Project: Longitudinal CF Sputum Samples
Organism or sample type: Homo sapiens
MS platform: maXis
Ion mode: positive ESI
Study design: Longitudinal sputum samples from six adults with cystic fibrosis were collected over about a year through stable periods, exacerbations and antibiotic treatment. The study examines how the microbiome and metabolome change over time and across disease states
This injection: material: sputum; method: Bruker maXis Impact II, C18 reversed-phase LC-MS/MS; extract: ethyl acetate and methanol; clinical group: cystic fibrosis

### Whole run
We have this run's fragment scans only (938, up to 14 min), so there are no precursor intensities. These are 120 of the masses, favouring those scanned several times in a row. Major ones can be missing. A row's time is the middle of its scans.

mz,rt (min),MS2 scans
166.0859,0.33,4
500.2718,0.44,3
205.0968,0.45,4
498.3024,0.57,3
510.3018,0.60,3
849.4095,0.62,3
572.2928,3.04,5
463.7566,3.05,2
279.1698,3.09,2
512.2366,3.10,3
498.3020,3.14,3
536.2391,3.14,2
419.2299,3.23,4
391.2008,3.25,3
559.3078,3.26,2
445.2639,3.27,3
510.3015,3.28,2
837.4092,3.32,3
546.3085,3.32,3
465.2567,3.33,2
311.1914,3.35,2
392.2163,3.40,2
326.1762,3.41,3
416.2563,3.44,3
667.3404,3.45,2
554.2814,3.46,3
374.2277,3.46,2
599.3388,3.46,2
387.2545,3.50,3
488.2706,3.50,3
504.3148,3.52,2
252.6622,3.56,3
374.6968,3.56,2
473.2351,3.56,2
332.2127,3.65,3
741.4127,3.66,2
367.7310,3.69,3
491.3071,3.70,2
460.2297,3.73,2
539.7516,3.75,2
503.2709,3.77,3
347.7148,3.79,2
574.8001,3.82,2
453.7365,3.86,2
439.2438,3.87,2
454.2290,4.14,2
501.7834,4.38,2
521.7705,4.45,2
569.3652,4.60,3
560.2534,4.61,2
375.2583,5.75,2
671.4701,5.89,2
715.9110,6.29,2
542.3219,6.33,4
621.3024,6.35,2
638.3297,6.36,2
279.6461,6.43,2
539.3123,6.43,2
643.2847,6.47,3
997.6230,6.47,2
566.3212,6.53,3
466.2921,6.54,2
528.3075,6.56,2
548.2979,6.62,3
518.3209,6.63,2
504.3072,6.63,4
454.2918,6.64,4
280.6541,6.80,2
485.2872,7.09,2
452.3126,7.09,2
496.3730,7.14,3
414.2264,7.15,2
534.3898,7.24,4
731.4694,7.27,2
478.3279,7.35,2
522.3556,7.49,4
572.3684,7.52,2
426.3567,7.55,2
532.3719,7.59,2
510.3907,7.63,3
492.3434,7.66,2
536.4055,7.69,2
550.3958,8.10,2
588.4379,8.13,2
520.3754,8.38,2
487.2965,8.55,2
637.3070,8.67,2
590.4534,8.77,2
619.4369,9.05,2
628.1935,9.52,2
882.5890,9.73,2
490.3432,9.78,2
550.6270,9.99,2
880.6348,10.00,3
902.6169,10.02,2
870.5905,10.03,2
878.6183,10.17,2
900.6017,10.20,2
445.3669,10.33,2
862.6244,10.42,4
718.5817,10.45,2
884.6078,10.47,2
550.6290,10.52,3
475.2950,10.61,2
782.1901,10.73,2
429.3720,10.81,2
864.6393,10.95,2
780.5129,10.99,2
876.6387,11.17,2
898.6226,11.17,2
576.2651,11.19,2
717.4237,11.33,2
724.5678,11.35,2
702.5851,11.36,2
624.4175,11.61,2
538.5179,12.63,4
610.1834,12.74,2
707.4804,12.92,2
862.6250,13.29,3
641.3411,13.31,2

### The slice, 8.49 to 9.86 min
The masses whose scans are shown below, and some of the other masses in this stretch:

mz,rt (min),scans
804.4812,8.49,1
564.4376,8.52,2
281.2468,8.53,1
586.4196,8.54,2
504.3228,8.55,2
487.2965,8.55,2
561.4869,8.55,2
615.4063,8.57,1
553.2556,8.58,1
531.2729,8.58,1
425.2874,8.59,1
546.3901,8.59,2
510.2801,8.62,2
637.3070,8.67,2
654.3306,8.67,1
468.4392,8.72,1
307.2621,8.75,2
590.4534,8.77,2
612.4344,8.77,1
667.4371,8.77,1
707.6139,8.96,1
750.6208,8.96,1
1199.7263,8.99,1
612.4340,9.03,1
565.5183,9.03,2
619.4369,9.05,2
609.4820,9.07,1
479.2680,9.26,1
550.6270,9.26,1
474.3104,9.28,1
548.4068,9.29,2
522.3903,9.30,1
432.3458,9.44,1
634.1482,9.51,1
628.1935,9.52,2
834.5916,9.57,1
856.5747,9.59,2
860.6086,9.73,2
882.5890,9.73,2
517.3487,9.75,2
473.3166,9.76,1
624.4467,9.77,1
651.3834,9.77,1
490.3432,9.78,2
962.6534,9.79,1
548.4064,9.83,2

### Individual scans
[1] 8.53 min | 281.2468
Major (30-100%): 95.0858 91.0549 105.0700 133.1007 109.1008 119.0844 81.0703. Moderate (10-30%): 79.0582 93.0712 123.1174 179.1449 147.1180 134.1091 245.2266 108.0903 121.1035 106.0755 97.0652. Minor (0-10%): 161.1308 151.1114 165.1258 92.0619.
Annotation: Neutral losses: 2 H2O to 245.2266. Tentatively the lipid FA 18:2 (C18H32O2, [M+H]+).

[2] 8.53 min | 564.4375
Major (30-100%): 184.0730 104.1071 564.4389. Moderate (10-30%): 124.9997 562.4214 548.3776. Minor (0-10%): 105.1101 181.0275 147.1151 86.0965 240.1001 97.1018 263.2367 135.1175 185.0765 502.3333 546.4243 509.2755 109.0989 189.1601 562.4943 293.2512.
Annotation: Fragments: 263.2367 C18H31O+, 184.0730 C5H15NO4P+, 124.9997 C2H6O4P+, 104.1071 C5H14NO+, 97.1018 C7H13+, 86.0965 C5H12N+. Tentatively the lipid LPC O-22:1 (C30H62NO6P, [M+H]+).

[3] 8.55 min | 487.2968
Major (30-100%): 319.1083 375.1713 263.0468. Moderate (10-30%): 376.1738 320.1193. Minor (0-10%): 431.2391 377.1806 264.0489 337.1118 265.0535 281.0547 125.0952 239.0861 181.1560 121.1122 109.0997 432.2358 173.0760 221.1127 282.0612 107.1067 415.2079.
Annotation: Ion C29H44O4P+, likely [M+H]+ of C29H43O4P; structure open.
Chance of each structure for C29H43O4P [M+H]+:
  CC(C)(C)c1cc2c(c(C(C)(C)C)c1)OP(=O)(O)Oc1c(cc(C(C)(C)C)cc1C(C)(C)C)C2 0.48
  something else 0.52

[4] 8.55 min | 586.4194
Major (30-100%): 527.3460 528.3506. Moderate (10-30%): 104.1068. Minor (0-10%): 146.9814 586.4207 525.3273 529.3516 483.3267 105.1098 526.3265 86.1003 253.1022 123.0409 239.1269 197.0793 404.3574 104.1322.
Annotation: Elutes with scan 2, and together they fit one molecule, C30H62NO6P, as [M+H]+ there and [M+Na]+ here. Neutral losses: C3H9N to 527.3460. Fragments: 527.3460 C27H53NaO6P+, 146.9814 C2H5NaO4P+, 104.1068 C5H14NO+. Likely the lipid LPC O-22:1 (C30H62NO6P, [M+Na]+).

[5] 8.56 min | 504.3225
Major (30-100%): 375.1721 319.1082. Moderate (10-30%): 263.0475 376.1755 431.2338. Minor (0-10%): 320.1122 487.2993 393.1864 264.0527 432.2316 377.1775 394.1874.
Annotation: Elutes with scan 3, and the two masses fit one molecule, C29H43O4P, as [M+H]+ there and [M+NH4]+ here. Tentatively CC(C)(C)c1cc2c(c(C(C)(C)C)c1)OP(=O)(O)Oc1c(cc(C(C)(C)C)cc1C(C)(C)C)C2 (C29H43O4P, [M+NH4]+).
Chance of each structure for C29H43O4P [M+NH4]+:
  CC(C)(C)c1cc2c(c(C(C)(C)C)c1)OP(=O)(O)Oc1c(cc(C(C)(C)C)cc1C(C)(C)C)C2 0.62
  something else 0.38

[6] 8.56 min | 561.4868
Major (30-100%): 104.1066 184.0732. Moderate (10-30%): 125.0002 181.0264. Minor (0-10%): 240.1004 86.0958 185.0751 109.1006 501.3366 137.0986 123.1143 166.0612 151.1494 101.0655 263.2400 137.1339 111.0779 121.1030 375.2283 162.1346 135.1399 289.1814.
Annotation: Fragments with one fitting formula: 109.1006 C8H13+, 104.1066 C5H14NO+, 86.0958 C5H12N+.

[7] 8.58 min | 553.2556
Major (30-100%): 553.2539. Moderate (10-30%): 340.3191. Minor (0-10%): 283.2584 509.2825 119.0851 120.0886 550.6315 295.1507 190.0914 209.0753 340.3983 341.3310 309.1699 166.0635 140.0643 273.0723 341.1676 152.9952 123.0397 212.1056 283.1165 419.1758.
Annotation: Tentative composition C34H34N4NaO2+. This ion alone may not settle the call.

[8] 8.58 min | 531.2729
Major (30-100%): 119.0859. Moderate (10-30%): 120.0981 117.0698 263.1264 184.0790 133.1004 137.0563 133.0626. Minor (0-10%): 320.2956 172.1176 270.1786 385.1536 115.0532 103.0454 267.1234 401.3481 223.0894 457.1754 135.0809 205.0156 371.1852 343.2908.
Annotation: Fragments with one fitting formula: 133.1004 C10H13+, 117.0698 C9H9+.

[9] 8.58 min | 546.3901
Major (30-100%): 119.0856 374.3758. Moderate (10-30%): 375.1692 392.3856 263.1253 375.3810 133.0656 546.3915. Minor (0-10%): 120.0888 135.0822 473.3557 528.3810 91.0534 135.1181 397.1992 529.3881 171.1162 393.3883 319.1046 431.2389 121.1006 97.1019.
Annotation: Fragments with one fitting formula: 119.0856 C9H11+, 91.0534 C7H7+.

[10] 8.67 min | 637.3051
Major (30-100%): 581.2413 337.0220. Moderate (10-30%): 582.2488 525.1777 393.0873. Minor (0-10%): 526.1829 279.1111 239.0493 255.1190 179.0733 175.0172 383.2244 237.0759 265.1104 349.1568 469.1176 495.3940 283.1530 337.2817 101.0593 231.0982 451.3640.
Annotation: Neutral losses: C4H8 to 581.2413. Fragments with one fitting formula: 101.0593 C5H9O2+.

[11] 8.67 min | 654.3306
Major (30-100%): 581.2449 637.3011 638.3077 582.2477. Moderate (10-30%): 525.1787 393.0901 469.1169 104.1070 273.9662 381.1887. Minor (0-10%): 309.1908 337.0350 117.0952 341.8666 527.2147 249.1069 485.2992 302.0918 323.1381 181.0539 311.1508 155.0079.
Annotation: Tentative composition C33H54NO8P2+. The call may need more than this one scan.

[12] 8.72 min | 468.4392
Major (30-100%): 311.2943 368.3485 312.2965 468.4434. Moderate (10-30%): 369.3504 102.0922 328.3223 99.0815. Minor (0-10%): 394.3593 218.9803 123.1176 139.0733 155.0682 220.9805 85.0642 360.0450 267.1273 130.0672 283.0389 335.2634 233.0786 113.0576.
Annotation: The ion is C29H58NO3+. This scan alone may not settle the call.

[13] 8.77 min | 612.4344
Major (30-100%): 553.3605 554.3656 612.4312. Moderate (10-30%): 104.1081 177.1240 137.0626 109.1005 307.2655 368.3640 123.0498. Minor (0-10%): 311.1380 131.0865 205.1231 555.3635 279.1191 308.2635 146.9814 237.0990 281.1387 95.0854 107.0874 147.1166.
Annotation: Neutral losses: C3H9N to 553.3605. Tentatively the lipid LPC O-24:2 (C32H64NO6P, [M+Na]+). This ion alone may not settle the call.

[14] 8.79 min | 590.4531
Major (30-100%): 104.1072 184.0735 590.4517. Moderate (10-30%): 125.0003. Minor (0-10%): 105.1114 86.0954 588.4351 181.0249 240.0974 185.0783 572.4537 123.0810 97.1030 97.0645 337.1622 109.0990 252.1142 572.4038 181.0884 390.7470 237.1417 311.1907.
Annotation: Elutes with scan 13, and together they fit one molecule, C32H64NO6P, as [M+Na]+ there and [M+H]+ here. That would make the ion C32H65NO6P+.

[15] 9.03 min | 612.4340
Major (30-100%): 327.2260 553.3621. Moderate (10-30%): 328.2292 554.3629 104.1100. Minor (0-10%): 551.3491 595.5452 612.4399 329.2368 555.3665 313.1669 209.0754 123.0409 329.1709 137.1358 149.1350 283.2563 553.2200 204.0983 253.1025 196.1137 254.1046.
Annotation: Neutral losses: C3H9N to 553.3621. Tentative composition C32H64NNaO6P+. This ion alone may not settle the call.

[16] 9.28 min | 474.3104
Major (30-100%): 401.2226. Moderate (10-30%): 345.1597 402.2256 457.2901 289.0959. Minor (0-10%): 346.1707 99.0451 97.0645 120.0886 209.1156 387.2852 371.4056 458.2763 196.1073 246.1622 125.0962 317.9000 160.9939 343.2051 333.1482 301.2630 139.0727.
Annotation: Tentative composition C30H40N3O2+.

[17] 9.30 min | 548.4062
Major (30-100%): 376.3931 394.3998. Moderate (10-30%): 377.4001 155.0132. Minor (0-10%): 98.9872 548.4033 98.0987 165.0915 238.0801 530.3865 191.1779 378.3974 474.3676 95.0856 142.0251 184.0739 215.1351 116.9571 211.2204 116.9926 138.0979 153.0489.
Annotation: Assigned ions: 376.3931 C26H50N+, 165.0915 C10H13O2+, 142.0251 C2H9NO4P+, 95.0856 C7H11+. Likely the lipid LPE O-24:2 (C29H58NO6P, [M+H]+).

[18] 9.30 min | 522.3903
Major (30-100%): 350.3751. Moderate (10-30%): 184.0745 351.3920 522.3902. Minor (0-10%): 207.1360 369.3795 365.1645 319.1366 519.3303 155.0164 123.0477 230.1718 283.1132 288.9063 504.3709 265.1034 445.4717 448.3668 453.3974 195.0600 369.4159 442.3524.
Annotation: Tentative composition C27H57NO6P+.

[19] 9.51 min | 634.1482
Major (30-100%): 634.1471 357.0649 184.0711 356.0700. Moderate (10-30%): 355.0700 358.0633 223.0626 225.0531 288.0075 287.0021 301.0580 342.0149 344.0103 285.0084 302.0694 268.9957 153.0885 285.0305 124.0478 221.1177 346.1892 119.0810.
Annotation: Fragments with one fitting formula: 119.0810 C4H11N2O2+.

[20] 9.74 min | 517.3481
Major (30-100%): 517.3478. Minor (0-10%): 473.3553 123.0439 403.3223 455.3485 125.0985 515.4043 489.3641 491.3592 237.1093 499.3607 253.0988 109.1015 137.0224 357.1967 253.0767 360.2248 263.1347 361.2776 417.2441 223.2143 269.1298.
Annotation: Fragments with one fitting formula: 123.0439 C7H7O2+, 109.1015 C8H13+.

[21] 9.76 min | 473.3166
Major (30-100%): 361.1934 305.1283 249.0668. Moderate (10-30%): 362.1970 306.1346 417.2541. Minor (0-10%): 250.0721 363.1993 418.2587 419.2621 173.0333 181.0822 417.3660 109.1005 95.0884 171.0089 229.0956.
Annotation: Neutral losses: C4H8 to 417.2541. Peaks explained: 305.1283 C17H22O3P+, 249.0668 C13H14O3P+. Ion C29H46O3P+, likely [M+H]+ of C29H45O3P; structure open.

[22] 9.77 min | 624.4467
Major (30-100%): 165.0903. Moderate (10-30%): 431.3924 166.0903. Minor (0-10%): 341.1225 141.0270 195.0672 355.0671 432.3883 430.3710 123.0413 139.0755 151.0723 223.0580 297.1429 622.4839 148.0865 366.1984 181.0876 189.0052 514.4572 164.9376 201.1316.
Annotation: Tentative composition C35H62NO8+.

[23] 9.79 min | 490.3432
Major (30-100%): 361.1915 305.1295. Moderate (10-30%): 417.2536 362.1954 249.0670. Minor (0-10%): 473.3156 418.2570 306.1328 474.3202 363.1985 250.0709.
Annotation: Comes out with scan 21, and the two masses fit one molecule, C29H45O3P, as [M+H]+ there and [M+NH4]+ here. That would make the ion C29H49NO3P+.
Chance of each structure for C29H45O3P [M+NH4]+:
  bis(2,4-ditert-butylphenyl) methyl phosphite, COP(Oc1ccc(C(C)(C)C)cc1C(C)(C)C)Oc1ccc(C(C)(C)C)cc1C(C)(C)C 0.29
  CC(C)(C)c1ccc(OP(C)(=O)Oc2ccc(C(C)(C)C)cc2C(C)(C)C)c(C(C)(C)C)c1 0.08
  something else 0.63

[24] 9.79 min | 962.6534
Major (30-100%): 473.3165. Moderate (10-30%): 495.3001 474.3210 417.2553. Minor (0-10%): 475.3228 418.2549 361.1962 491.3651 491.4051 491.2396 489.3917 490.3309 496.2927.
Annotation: Comes out with scan 21, and together they fit one molecule, C29H45O3P, as [M+H]+ there and [2M+NH4]+ here. So this ion is probably C58H94NO6P2+.

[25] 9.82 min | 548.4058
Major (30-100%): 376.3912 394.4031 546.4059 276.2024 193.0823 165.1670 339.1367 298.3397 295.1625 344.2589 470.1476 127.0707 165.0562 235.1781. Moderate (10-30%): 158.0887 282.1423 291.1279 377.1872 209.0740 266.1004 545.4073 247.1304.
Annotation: Tentative composition C29H59NO6P+. This scan alone may not settle the call.

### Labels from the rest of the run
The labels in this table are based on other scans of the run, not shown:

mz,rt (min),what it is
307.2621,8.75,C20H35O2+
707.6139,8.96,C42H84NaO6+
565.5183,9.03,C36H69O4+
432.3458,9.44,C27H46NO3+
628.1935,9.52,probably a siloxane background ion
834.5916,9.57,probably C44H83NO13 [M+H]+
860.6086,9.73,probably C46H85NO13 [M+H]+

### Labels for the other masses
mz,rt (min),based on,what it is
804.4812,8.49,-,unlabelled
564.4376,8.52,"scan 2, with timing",probably [M+H]+ of the molecule that gives 586.4196 (likely LPC O-22:1)
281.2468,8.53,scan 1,"tentatively FA 18:2, C18H32O2 [M+H]+"
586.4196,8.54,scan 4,"likely LPC O-22:1, C30H62NO6P [M+Na]+"
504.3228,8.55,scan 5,"tentatively CC(C)(C)c1cc2c(c(C(C)(C)C)c1)OP(=O)(O)Oc1c(cc(C(C)(C)C)cc1C(C)(C)C)C2, C29H43O4P [M+NH4]+, usually a lab contaminant"
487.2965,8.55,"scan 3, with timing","probably [M+H]+ of the molecule that gives 504.3228 (C29H43O4P), usually a lab contaminant"
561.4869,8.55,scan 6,unlabelled
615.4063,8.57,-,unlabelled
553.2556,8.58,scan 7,tentatively C34H34N4NaO2+
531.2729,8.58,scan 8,unlabelled
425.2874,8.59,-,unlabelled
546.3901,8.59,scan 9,unlabelled
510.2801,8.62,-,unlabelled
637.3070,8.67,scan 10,unlabelled
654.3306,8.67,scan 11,tentatively C33H54NO8P2+
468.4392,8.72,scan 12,probably C29H58NO3+
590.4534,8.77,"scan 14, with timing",probably [M+H]+ of the molecule that gives 612.4344 (tentatively LPC O-24:2)
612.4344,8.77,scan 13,"tentatively LPC O-24:2, C32H64NO6P [M+Na]+"
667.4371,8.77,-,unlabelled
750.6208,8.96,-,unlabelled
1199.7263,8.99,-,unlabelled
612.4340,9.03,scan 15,tentatively C32H64NNaO6P+
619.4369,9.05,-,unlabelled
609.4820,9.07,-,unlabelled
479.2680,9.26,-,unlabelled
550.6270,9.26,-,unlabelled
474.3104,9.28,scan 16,tentatively C30H40N3O2+
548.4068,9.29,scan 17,"likely LPE O-24:2, C29H58NO6P [M+H]+"
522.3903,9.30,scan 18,tentatively C27H57NO6P+
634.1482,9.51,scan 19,unlabelled
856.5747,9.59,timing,probably [M+Na]+ of the molecule that gives 834.5916 (C44H83NO13)
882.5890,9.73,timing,probably [M+Na]+ of the molecule that gives 860.6086 (C46H85NO13)
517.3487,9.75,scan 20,unlabelled
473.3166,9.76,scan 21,probably C29H45O3P [M+H]+
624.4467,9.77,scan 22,tentatively C35H62NO8+
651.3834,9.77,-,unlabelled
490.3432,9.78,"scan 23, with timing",probably [M+NH4]+ of the molecule that gives 473.3166 (C29H45O3P)
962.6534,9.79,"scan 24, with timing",probably [2M+NH4]+ of the molecule that gives 473.3166 (C29H45O3P)
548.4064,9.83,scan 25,tentatively C29H59NO6P+

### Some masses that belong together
- At 8.54 min, 2 masses probably come from one molecule, likely LPC O-22:1 (C30H62NO6P): 586.4196 [M+Na]+ and 564.4376 [M+H]+.
- At 8.55 min, 2 masses probably come from one molecule, tentatively CC(C)(C)c1cc2c(c(C(C)(C)C)c1)OP(=O)(O)Oc1c(cc(C(C)(C)C)cc1C(C)(C)C)C2 (C29H43O4P), usually a lab contaminant: 504.3228 [M+NH4]+ and 487.2965 [M+H]+.
- At 8.77 min, 2 masses probably come from one molecule, tentatively LPC O-24:2 (C32H64NO6P): 612.4344 [M+Na]+ and 590.4534 [M+H]+.
- At 9.57 min, 2 masses probably come from one molecule, C44H83NO13: 834.5916 [M+H]+ and 856.5747 [M+Na]+.
- At 9.73 min, 2 masses probably come from one molecule, C46H85NO13: 860.6086 [M+H]+ and 882.5890 [M+Na]+.
- At 9.76 min, 3 masses probably come from one molecule, C29H45O3P: 473.3166 [M+H]+, 490.3432 [M+NH4]+ and 962.6534 [2M+NH4]+.